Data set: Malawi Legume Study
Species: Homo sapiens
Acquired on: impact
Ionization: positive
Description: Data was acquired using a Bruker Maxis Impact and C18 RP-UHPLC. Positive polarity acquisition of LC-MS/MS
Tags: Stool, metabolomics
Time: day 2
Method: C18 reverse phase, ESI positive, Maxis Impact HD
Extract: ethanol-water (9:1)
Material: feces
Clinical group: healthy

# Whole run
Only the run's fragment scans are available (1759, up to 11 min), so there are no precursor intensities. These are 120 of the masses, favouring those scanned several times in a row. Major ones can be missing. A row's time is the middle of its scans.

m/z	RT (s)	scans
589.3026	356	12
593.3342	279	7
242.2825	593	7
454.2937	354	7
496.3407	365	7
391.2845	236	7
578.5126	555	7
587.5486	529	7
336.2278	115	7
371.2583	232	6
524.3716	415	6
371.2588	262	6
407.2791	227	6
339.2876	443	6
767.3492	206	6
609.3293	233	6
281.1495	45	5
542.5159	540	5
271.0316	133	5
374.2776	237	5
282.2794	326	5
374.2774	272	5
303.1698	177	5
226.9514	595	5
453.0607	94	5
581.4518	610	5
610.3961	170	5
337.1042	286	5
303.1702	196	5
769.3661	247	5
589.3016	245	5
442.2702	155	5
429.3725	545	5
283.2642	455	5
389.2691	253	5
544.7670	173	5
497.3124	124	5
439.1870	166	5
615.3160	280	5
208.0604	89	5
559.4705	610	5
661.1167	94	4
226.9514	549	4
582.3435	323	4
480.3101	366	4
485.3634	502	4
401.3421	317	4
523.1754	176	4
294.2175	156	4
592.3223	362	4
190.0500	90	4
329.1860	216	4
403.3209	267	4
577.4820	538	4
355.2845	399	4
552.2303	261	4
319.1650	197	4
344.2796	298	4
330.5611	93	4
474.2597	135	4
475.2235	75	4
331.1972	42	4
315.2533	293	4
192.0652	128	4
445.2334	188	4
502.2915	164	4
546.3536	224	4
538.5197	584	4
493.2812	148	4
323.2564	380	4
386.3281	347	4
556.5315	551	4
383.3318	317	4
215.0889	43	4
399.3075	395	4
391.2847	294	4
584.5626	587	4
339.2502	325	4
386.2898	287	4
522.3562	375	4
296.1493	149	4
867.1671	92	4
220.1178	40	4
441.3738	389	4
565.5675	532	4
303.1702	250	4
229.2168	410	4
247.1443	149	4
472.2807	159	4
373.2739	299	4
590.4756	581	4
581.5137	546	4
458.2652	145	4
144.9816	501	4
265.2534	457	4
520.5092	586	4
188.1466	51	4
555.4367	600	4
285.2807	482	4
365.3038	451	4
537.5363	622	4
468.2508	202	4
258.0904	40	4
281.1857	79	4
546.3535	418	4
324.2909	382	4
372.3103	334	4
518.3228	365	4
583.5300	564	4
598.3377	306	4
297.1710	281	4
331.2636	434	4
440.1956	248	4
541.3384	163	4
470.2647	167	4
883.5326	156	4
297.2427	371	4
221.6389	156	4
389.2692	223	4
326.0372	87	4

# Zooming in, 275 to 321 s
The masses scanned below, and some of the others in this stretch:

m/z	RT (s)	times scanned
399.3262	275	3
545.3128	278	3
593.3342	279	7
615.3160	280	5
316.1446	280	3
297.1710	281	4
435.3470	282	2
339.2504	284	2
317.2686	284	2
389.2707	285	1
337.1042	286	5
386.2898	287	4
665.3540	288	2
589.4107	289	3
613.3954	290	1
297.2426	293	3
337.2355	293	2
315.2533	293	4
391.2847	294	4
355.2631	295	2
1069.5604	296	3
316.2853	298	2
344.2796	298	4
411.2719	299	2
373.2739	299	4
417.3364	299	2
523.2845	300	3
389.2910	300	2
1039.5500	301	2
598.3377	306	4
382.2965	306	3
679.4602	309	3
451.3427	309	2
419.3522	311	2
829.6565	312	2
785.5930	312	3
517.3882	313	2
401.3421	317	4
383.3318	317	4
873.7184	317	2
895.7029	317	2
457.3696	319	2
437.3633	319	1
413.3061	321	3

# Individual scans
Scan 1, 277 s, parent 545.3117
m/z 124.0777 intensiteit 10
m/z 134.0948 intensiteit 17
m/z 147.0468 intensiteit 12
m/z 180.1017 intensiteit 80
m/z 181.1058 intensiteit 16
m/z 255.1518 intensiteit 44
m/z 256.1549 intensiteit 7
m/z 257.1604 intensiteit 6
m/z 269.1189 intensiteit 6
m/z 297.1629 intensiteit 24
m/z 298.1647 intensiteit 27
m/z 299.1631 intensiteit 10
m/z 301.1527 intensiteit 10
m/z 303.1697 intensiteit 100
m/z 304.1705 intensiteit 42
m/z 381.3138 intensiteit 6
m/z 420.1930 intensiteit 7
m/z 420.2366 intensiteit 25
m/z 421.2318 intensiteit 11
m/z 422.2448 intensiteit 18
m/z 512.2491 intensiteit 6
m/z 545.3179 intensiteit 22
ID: Ion formula probably C32H41N4O4+. This scan alone may not settle the call.
Annotated peaks: 180.1017: C10H14NO2+; 257.1604: C11H21N4O3+; 297.1629: C23H21+; 298.1647: C13H22N4O4+•; 299.1631: C19H23O3+; 301.1527: C17H21N2O3+; 303.1697: C17H23N2O3+; 545.3179: C32H41N4O4+ (precursor)

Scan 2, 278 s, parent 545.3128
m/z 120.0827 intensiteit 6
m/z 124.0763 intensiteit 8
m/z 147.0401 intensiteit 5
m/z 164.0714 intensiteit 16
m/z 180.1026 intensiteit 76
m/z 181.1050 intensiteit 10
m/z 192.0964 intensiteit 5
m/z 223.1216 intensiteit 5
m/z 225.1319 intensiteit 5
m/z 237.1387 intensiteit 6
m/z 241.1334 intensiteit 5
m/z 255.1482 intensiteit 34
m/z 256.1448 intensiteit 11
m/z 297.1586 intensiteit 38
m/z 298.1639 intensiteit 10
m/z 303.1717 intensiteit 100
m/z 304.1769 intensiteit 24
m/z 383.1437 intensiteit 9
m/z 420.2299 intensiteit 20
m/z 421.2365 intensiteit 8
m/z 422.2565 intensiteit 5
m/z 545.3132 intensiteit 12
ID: Ion formula probably C32H41N4O4+.
Annotated peaks: 124.0763: C7H10NO+; 147.0401: C4H7N2O4+; 164.0714: C9H10NO2+; 180.1026: C10H14NO2+; 192.0964: C6H14N3O4+; 223.1216: C15H15N2+; 237.1387: C16H17N2+; 241.1334: C15H17N2O+; 255.1482: C16H19N2O+; 256.1448: C15H18N3O+; 297.1586: C18H21N2O2+; 303.1717: C17H23N2O3+; 421.2365: C27H33O4+ loss of C5H8N4; 545.3132: C32H41N4O4+ (precursor)

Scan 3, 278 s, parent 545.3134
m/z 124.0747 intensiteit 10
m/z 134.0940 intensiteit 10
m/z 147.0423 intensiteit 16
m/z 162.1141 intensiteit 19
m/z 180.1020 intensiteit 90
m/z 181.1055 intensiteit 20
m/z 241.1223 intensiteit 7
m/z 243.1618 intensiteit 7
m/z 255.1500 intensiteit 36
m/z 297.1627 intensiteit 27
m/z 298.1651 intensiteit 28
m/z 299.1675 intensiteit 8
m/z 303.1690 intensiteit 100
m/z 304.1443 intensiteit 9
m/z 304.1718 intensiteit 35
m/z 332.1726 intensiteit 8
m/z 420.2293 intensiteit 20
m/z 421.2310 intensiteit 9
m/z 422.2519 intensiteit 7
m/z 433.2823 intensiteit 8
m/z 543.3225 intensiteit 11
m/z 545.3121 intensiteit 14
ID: Ion formula probably C32H41N4O4+. This scan alone may not settle the call.
Annotated peaks: 124.0747: C7H10NO+; 147.0423: C7H5N3O+•; 162.1141: C10H14N2+•; 180.1020: C10H14NO2+; 241.1223: C16H17O2+; 255.1500: C16H19N2O+; 297.1627: C23H21+; 298.1651: C13H22N4O4+•; 303.1690: C17H23N2O3+; 304.1443: C19H18N3O+; 545.3121: C32H41N4O4+ (precursor)

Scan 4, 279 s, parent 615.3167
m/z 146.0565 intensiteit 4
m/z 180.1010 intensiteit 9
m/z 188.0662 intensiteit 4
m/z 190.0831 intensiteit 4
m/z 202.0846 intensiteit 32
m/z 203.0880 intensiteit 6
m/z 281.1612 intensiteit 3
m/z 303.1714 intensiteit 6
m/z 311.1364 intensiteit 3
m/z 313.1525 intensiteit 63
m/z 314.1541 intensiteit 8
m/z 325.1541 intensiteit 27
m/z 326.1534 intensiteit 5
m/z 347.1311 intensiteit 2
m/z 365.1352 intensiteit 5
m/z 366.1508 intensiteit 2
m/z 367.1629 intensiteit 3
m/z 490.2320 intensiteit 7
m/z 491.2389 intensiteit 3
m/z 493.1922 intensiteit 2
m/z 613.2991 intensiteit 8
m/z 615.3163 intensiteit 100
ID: Tentatively Urobilinogen, CCC1=C(C)C(Cc2[nH]c(Cc3[nH]c(CC4NC(=O)C(C)=C4CC)c(C)c3CCC(=O)O)c(CCC(=O)O)c2C)NC1=O (C33H44N4O6, [M+Na]+). Likely class: Tetrapyrroles and derivatives.
Chance of each structure for C33H44N4O6 [M+Na]+: Urobilinogen, CCC1=C(C)C(Cc2[nH]c(Cc3[nH]c(CC4NC(=O)C(C)=C4CC)c(C)c3CCC(=O)O)c(CCC(=O)O)c2C)NC1=O (0.54); CCC1=C(C)C(Cc2[nH]c(Cc3[nH]c(CC4NC(=O)C(CC)=C4C)c(C)c3CCC(=O)O)c(CCC(=O)O)c2C)NC1=O (0.16); something else (0.30)
Annotated peaks: 180.1010: C10H14NO2+; 188.0662: C6H10N3O4+; 491.2389: C28H36NaO6+ loss of C5H8N4; 615.3163: C33H44N4NaO6+ (precursor)

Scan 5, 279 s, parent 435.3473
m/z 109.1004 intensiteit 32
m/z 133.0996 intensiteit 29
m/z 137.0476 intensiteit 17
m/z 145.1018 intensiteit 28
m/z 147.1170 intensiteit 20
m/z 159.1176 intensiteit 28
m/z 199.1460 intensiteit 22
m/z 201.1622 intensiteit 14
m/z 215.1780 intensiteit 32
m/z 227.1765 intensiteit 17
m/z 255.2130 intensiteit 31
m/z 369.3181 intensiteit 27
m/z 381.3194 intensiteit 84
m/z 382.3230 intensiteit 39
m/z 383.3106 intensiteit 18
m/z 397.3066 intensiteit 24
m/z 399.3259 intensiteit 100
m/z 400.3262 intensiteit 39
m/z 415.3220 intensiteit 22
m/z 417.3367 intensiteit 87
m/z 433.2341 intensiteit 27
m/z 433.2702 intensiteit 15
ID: Ion formula C27H47O4+; adduct and structure open.

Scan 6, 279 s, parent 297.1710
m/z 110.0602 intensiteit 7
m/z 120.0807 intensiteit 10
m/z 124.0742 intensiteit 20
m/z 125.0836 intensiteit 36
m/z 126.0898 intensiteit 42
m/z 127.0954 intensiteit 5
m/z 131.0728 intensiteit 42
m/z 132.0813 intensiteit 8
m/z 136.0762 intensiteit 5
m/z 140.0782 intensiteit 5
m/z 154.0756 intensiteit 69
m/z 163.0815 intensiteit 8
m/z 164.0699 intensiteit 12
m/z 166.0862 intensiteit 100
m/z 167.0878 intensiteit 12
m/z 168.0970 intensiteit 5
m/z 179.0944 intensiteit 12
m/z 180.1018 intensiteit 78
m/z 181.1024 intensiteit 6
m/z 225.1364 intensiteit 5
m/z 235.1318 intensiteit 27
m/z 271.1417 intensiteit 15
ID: Small ions: 136.0762 C8H10NO+, 132.0813 C9H10N+, 120.0807 C8H10N+. Formula: undetermined. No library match.

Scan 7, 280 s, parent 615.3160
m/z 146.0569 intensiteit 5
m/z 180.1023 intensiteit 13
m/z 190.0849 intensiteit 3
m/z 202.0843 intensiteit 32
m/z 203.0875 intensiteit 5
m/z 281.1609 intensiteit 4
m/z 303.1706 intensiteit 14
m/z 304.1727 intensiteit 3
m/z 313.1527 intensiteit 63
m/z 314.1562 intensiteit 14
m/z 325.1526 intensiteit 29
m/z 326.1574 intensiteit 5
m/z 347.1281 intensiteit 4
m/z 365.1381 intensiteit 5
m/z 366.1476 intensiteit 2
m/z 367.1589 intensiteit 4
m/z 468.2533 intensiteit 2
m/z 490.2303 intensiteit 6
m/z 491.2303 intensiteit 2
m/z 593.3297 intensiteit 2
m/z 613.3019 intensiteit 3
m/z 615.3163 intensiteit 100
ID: Tentatively Urobilinogen, CCC1=C(C)C(Cc2[nH]c(Cc3[nH]c(CC4NC(=O)C(C)=C4CC)c(C)c3CCC(=O)O)c(CCC(=O)O)c2C)NC1=O (C33H44N4O6, [M+Na]+). Likely class: Tetrapyrroles and derivatives.
Chance of each structure for C33H44N4O6 [M+Na]+: Urobilinogen, CCC1=C(C)C(Cc2[nH]c(Cc3[nH]c(CC4NC(=O)C(C)=C4CC)c(C)c3CCC(=O)O)c(CCC(=O)O)c2C)NC1=O (0.67); CCC1=C(C)C(Cc2[nH]c(Cc3[nH]c(CC4NC(=O)C(CC)=C4C)c(C)c3CCC(=O)O)c(CCC(=O)O)c2C)NC1=O (0.09); something else (0.24)
Annotated peaks: 180.1023: C10H14NO2+; 202.0843: C10H13NNaO2+; 347.1281: C22H19O4+; 615.3163: C33H44N4NaO6+ (precursor)

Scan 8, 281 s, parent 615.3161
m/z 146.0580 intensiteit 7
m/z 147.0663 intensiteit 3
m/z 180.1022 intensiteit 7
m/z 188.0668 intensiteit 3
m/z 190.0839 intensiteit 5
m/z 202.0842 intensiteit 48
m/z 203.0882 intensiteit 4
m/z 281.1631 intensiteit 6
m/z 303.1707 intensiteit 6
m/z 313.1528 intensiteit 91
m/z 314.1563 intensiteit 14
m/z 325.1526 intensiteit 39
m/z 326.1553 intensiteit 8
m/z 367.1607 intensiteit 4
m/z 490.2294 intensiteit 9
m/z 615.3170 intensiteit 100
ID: Likely Urobilinogen, CCC1=C(C)C(Cc2[nH]c(Cc3[nH]c(CC4NC(=O)C(C)=C4CC)c(C)c3CCC(=O)O)c(CCC(=O)O)c2C)NC1=O (C33H44N4O6, [M+Na]+). Likely class: Tetrapyrroles and derivatives.
Chance of each structure for C33H44N4O6 [M+Na]+: Urobilinogen, CCC1=C(C)C(Cc2[nH]c(Cc3[nH]c(CC4NC(=O)C(C)=C4CC)c(C)c3CCC(=O)O)c(CCC(=O)O)c2C)NC1=O (0.72); CCC1=C(C)C(Cc2[nH]c(Cc3[nH]c(CC4NC(=O)C(CC)=C4C)c(C)c3CCC(=O)O)c(CCC(=O)O)c2C)NC1=O (0.08); something else (0.20)
Annotated peaks: 146.0580: C7H9NNaO+; 180.1022: C10H14NO2+; 190.0839: C9H13NNaO2+; 202.0842: C10H13NNaO2+; 490.2294: C26H33N3NaO5+ loss of C7H11NO; 615.3170: C33H44N4NaO6+ (precursor)

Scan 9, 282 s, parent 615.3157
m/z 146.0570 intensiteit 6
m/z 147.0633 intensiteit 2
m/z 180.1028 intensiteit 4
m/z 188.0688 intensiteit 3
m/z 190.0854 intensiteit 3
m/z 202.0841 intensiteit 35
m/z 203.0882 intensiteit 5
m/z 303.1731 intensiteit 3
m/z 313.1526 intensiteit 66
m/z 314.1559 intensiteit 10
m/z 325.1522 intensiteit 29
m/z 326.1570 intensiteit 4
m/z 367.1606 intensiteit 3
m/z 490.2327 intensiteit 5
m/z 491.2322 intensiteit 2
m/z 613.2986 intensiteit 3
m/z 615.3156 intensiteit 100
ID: Likely Urobilinogen, CCC1=C(C)C(Cc2[nH]c(Cc3[nH]c(CC4NC(=O)C(C)=C4CC)c(C)c3CCC(=O)O)c(CCC(=O)O)c2C)NC1=O (C33H44N4O6, [M+Na]+). Likely class: Tetrapyrroles and derivatives.
Chance of each structure for C33H44N4O6 [M+Na]+: Urobilinogen, CCC1=C(C)C(Cc2[nH]c(Cc3[nH]c(CC4NC(=O)C(C)=C4CC)c(C)c3CCC(=O)O)c(CCC(=O)O)c2C)NC1=O (0.72); CCC1=C(C)C(Cc2[nH]c(Cc3[nH]c(CC4NC(=O)C(CC)=C4C)c(C)c3CCC(=O)O)c(CCC(=O)O)c2C)NC1=O (0.08); something else (0.20)
Annotated peaks: 146.0570: C7H9NNaO+; 180.1028: C10H14NO2+; 188.0688: C9H11NNaO2+; 190.0854: C11H12NO2+; 202.0841: C10H13NNaO2+; 615.3156: C33H44N4NaO6+ (precursor)

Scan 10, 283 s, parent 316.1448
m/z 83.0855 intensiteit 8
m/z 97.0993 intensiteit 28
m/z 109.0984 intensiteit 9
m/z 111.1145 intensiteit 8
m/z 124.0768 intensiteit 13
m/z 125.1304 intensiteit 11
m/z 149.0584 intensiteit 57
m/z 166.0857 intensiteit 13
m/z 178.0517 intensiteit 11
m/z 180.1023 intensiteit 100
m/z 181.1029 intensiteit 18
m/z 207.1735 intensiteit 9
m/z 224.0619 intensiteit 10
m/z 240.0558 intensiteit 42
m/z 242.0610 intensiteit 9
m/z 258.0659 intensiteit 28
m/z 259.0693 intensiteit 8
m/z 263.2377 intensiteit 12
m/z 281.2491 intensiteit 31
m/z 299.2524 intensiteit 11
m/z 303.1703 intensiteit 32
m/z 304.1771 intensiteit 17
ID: Small ions: 83.0855 C6H11+. Formula: undetermined. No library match.

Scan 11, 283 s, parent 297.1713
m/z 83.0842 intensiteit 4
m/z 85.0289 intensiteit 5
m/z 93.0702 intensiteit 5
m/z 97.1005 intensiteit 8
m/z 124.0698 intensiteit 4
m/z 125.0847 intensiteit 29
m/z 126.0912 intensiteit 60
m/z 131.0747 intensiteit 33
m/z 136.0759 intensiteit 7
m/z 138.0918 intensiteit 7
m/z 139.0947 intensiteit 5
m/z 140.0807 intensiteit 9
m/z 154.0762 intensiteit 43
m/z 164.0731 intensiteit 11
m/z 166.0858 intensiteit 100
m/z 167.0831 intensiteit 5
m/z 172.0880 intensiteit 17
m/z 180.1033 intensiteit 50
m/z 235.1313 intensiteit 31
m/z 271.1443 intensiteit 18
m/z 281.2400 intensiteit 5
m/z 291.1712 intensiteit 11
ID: Small ions: 138.0918 C8H12NO+, 136.0759 C8H10NO+, 97.1005 C7H13+, 93.0702 C7H9+. Formula: undetermined. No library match.

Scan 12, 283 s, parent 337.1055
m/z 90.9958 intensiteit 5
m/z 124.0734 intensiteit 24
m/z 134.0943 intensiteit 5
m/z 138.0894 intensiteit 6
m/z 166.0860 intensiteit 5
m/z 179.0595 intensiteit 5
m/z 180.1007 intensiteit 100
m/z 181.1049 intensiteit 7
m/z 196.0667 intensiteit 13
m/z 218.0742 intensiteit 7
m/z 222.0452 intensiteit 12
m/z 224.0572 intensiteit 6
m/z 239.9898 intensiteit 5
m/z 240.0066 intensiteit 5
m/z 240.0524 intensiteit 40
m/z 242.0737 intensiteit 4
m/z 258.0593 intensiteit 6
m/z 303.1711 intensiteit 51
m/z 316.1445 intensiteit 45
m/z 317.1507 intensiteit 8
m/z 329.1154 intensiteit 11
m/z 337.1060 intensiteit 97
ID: Ion formula C18H18NaO5+; adduct and structure open. This ion alone may not settle the call.

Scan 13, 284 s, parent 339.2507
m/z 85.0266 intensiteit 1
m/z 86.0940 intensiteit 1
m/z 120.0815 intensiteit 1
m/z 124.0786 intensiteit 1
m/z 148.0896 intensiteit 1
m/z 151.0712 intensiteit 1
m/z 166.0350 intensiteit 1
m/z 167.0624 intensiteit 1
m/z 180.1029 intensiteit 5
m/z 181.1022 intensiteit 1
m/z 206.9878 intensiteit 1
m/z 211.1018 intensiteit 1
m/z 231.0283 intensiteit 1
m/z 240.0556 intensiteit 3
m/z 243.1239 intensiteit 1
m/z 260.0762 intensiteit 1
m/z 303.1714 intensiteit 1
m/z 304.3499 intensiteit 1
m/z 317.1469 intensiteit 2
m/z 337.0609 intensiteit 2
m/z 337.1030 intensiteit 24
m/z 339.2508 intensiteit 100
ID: Ion formula probably C18H36NaO4+. This scan alone may not settle the call.

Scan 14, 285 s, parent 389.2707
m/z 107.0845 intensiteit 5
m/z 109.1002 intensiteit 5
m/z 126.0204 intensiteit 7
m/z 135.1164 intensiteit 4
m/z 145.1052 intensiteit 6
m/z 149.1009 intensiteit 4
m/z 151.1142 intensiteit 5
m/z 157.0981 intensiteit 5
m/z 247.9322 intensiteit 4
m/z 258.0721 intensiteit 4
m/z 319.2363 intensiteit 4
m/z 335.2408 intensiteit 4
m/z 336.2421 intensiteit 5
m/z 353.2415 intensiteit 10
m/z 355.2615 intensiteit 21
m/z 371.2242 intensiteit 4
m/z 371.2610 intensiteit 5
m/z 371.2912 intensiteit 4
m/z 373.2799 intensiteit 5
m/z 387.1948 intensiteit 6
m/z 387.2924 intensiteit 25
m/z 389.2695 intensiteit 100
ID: Ion formula C24H37O4+; adduct and structure open. This scan alone may not settle the call.

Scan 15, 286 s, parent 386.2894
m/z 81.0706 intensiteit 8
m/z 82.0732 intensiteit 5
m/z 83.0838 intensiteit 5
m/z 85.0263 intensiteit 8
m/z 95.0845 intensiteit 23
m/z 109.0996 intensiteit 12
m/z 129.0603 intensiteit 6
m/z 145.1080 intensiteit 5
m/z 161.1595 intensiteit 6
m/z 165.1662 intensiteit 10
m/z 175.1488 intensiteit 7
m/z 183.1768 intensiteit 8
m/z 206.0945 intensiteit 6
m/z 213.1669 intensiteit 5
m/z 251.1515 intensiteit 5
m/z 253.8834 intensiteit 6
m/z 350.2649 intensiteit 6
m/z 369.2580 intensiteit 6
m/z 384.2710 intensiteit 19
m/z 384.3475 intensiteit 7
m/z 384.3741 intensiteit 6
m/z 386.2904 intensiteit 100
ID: Ion formula probably C21H40NO5+. This scan alone may not settle the call.

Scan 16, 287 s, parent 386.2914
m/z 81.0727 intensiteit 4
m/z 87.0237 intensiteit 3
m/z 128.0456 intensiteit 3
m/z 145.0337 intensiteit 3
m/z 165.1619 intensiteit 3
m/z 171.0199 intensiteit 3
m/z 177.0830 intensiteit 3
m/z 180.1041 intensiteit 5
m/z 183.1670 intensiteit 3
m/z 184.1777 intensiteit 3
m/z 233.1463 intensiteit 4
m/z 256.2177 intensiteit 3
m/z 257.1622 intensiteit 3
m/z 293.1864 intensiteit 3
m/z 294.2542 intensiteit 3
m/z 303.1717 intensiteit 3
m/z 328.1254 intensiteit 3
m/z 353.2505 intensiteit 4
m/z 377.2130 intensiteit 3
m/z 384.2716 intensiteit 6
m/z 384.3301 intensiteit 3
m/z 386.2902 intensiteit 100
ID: Ion formula probably C21H40NO5+. This scan alone may not settle the call.

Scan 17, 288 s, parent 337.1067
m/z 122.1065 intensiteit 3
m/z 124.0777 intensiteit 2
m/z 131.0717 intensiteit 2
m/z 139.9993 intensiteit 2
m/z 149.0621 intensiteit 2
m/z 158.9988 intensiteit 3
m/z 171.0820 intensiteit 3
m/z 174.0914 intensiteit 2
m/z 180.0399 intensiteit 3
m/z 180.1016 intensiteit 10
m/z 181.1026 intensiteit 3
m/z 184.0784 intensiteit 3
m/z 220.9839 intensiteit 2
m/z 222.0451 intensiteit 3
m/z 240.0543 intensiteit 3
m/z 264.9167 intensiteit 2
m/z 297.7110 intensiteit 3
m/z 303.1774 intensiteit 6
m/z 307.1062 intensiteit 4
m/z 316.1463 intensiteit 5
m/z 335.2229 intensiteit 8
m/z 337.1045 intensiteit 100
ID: Ion formula probably C18H18NaO5+. This ion alone may not settle the call.

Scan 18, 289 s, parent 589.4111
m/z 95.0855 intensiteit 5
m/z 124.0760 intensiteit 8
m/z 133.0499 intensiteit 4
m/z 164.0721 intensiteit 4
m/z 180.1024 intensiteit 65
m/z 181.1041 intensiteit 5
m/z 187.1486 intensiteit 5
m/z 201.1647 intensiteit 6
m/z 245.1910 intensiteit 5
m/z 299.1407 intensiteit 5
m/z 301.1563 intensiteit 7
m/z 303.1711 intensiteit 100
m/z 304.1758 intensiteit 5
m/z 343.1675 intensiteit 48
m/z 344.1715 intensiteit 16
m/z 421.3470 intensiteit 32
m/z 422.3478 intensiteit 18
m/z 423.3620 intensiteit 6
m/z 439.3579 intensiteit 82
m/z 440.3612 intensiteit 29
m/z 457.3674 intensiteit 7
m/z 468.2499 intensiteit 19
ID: Ion formula C35H57O7+; adduct and structure open. This scan alone may not settle the call. Some main peaks are unassigned, so the spectrum may be mixed.

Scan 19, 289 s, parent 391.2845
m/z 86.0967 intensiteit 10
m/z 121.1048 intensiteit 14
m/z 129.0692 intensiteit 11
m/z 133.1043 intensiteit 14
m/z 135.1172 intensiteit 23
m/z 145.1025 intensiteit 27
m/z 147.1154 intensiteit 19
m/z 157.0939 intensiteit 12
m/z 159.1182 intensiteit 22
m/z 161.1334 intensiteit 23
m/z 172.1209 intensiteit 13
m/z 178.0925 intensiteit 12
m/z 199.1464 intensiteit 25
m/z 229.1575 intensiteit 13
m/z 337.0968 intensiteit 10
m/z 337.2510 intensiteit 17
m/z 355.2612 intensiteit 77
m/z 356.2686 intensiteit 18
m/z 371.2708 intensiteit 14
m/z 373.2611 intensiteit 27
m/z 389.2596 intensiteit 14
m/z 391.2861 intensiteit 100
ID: Neutral losses: 3 H2O to 337.2510. Small ions: 161.1334 C12H17+, 135.1172 C10H15+, 129.0692 C10H9+, 86.0967 C5H12N+. Formula: undetermined. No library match.

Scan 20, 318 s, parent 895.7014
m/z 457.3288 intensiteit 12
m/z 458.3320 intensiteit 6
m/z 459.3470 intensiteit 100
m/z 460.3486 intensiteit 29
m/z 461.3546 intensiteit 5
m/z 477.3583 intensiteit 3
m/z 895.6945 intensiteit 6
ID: Ion formula C54H96NaO8+; adduct and structure open. Likely class: Steroids and steroid derivatives.

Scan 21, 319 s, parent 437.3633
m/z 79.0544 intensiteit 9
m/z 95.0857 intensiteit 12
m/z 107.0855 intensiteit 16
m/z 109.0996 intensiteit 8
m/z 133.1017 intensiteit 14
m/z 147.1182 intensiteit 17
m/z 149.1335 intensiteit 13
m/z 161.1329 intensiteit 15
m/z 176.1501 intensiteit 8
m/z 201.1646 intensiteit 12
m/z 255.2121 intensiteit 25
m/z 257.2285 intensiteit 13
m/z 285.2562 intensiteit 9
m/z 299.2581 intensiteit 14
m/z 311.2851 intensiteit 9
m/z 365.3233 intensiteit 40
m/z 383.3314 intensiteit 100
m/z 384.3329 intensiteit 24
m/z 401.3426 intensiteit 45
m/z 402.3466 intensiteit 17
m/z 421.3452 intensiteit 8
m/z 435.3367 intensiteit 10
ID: Likely formula C27H48O4 ([M+H]+, ion C27H49O4+). Likely class: Steroids and steroid derivatives.
Annotated peaks: 79.0544: C6H7+; 95.0857: C7H11+; 107.0855: C8H11+; 133.1017: C10H13+; 161.1329: C12H17+; 201.1646: C15H21+; 299.2581: C18H35O3+ loss of C9H14O; 383.3314: C27H43O+ loss of 3 H2O; 401.3426: C27H45O2+ loss of 2 H2O

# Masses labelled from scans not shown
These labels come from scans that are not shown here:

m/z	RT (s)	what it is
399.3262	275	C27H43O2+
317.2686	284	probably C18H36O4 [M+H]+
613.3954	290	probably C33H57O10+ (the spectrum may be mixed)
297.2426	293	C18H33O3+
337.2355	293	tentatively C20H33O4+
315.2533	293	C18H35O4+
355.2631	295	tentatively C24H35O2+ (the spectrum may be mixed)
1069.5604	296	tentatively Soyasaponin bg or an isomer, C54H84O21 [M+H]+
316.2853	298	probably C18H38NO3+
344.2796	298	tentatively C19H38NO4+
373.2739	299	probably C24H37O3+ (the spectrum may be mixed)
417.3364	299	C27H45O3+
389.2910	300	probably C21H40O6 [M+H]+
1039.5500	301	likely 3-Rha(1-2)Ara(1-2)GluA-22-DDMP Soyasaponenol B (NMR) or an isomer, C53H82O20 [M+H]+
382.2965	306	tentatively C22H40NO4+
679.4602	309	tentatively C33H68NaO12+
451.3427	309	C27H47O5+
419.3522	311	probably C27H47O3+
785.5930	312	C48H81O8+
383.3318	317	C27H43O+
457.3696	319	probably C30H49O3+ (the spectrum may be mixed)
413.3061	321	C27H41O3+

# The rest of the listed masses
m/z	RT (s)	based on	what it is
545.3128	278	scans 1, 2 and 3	tentatively C32H41N4O4+
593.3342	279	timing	probably [M+H]+ of the molecule that gives 615.3160 (likely Urobilinogen)
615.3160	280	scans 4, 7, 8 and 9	likely Urobilinogen, C33H44N4O6 [M+Na]+
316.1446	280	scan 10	unknown
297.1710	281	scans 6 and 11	unknown
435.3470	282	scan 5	probably C27H47O4+
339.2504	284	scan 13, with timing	probably [M+Na]+ of the molecule that gives 317.2686 (C18H36O4)
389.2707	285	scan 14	probably C24H37O4+
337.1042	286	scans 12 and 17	probably C18H18NaO5+
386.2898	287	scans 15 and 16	tentatively C21H40NO5+
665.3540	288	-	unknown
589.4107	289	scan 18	probably C35H57O7+ (the spectrum may be mixed)
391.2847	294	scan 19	unknown
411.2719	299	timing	probably [M+Na]+ of the molecule that gives 389.2910 (C21H40O6)
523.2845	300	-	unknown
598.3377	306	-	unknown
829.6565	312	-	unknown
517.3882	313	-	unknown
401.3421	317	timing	probably [M+H-2H2O]+ of the molecule that gives 437.3633 (C27H48O4)
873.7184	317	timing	probably [2M+H]+ of the molecule that gives 437.3633 (C27H48O4)
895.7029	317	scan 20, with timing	probably [2M+Na]+ of the molecule that gives 437.3633 (C27H48O4)
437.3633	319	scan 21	probably C27H48O4 [M+H]+

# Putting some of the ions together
- At 280 s, 2 masses probably come from one molecule, likely Urobilinogen (C33H44N4O6): 615.3160 [M+Na]+ and 593.3342 [M+H]+.
- At 284 s, 2 masses probably come from one molecule, C18H36O4: 317.2686 [M+H]+ and 339.2504 [M+Na]+.
- At 300 s, 2 masses probably come from one molecule, C21H40O6: 389.2910 [M+H]+ and 411.2719 [M+Na]+.
- At 319 s, 4 masses probably come from one molecule, C27H48O4: 437.3633 [M+H]+, 401.3421 [M+H-2H2O]+, 873.7184 [2M+H]+ and 895.7029 [2M+Na]+.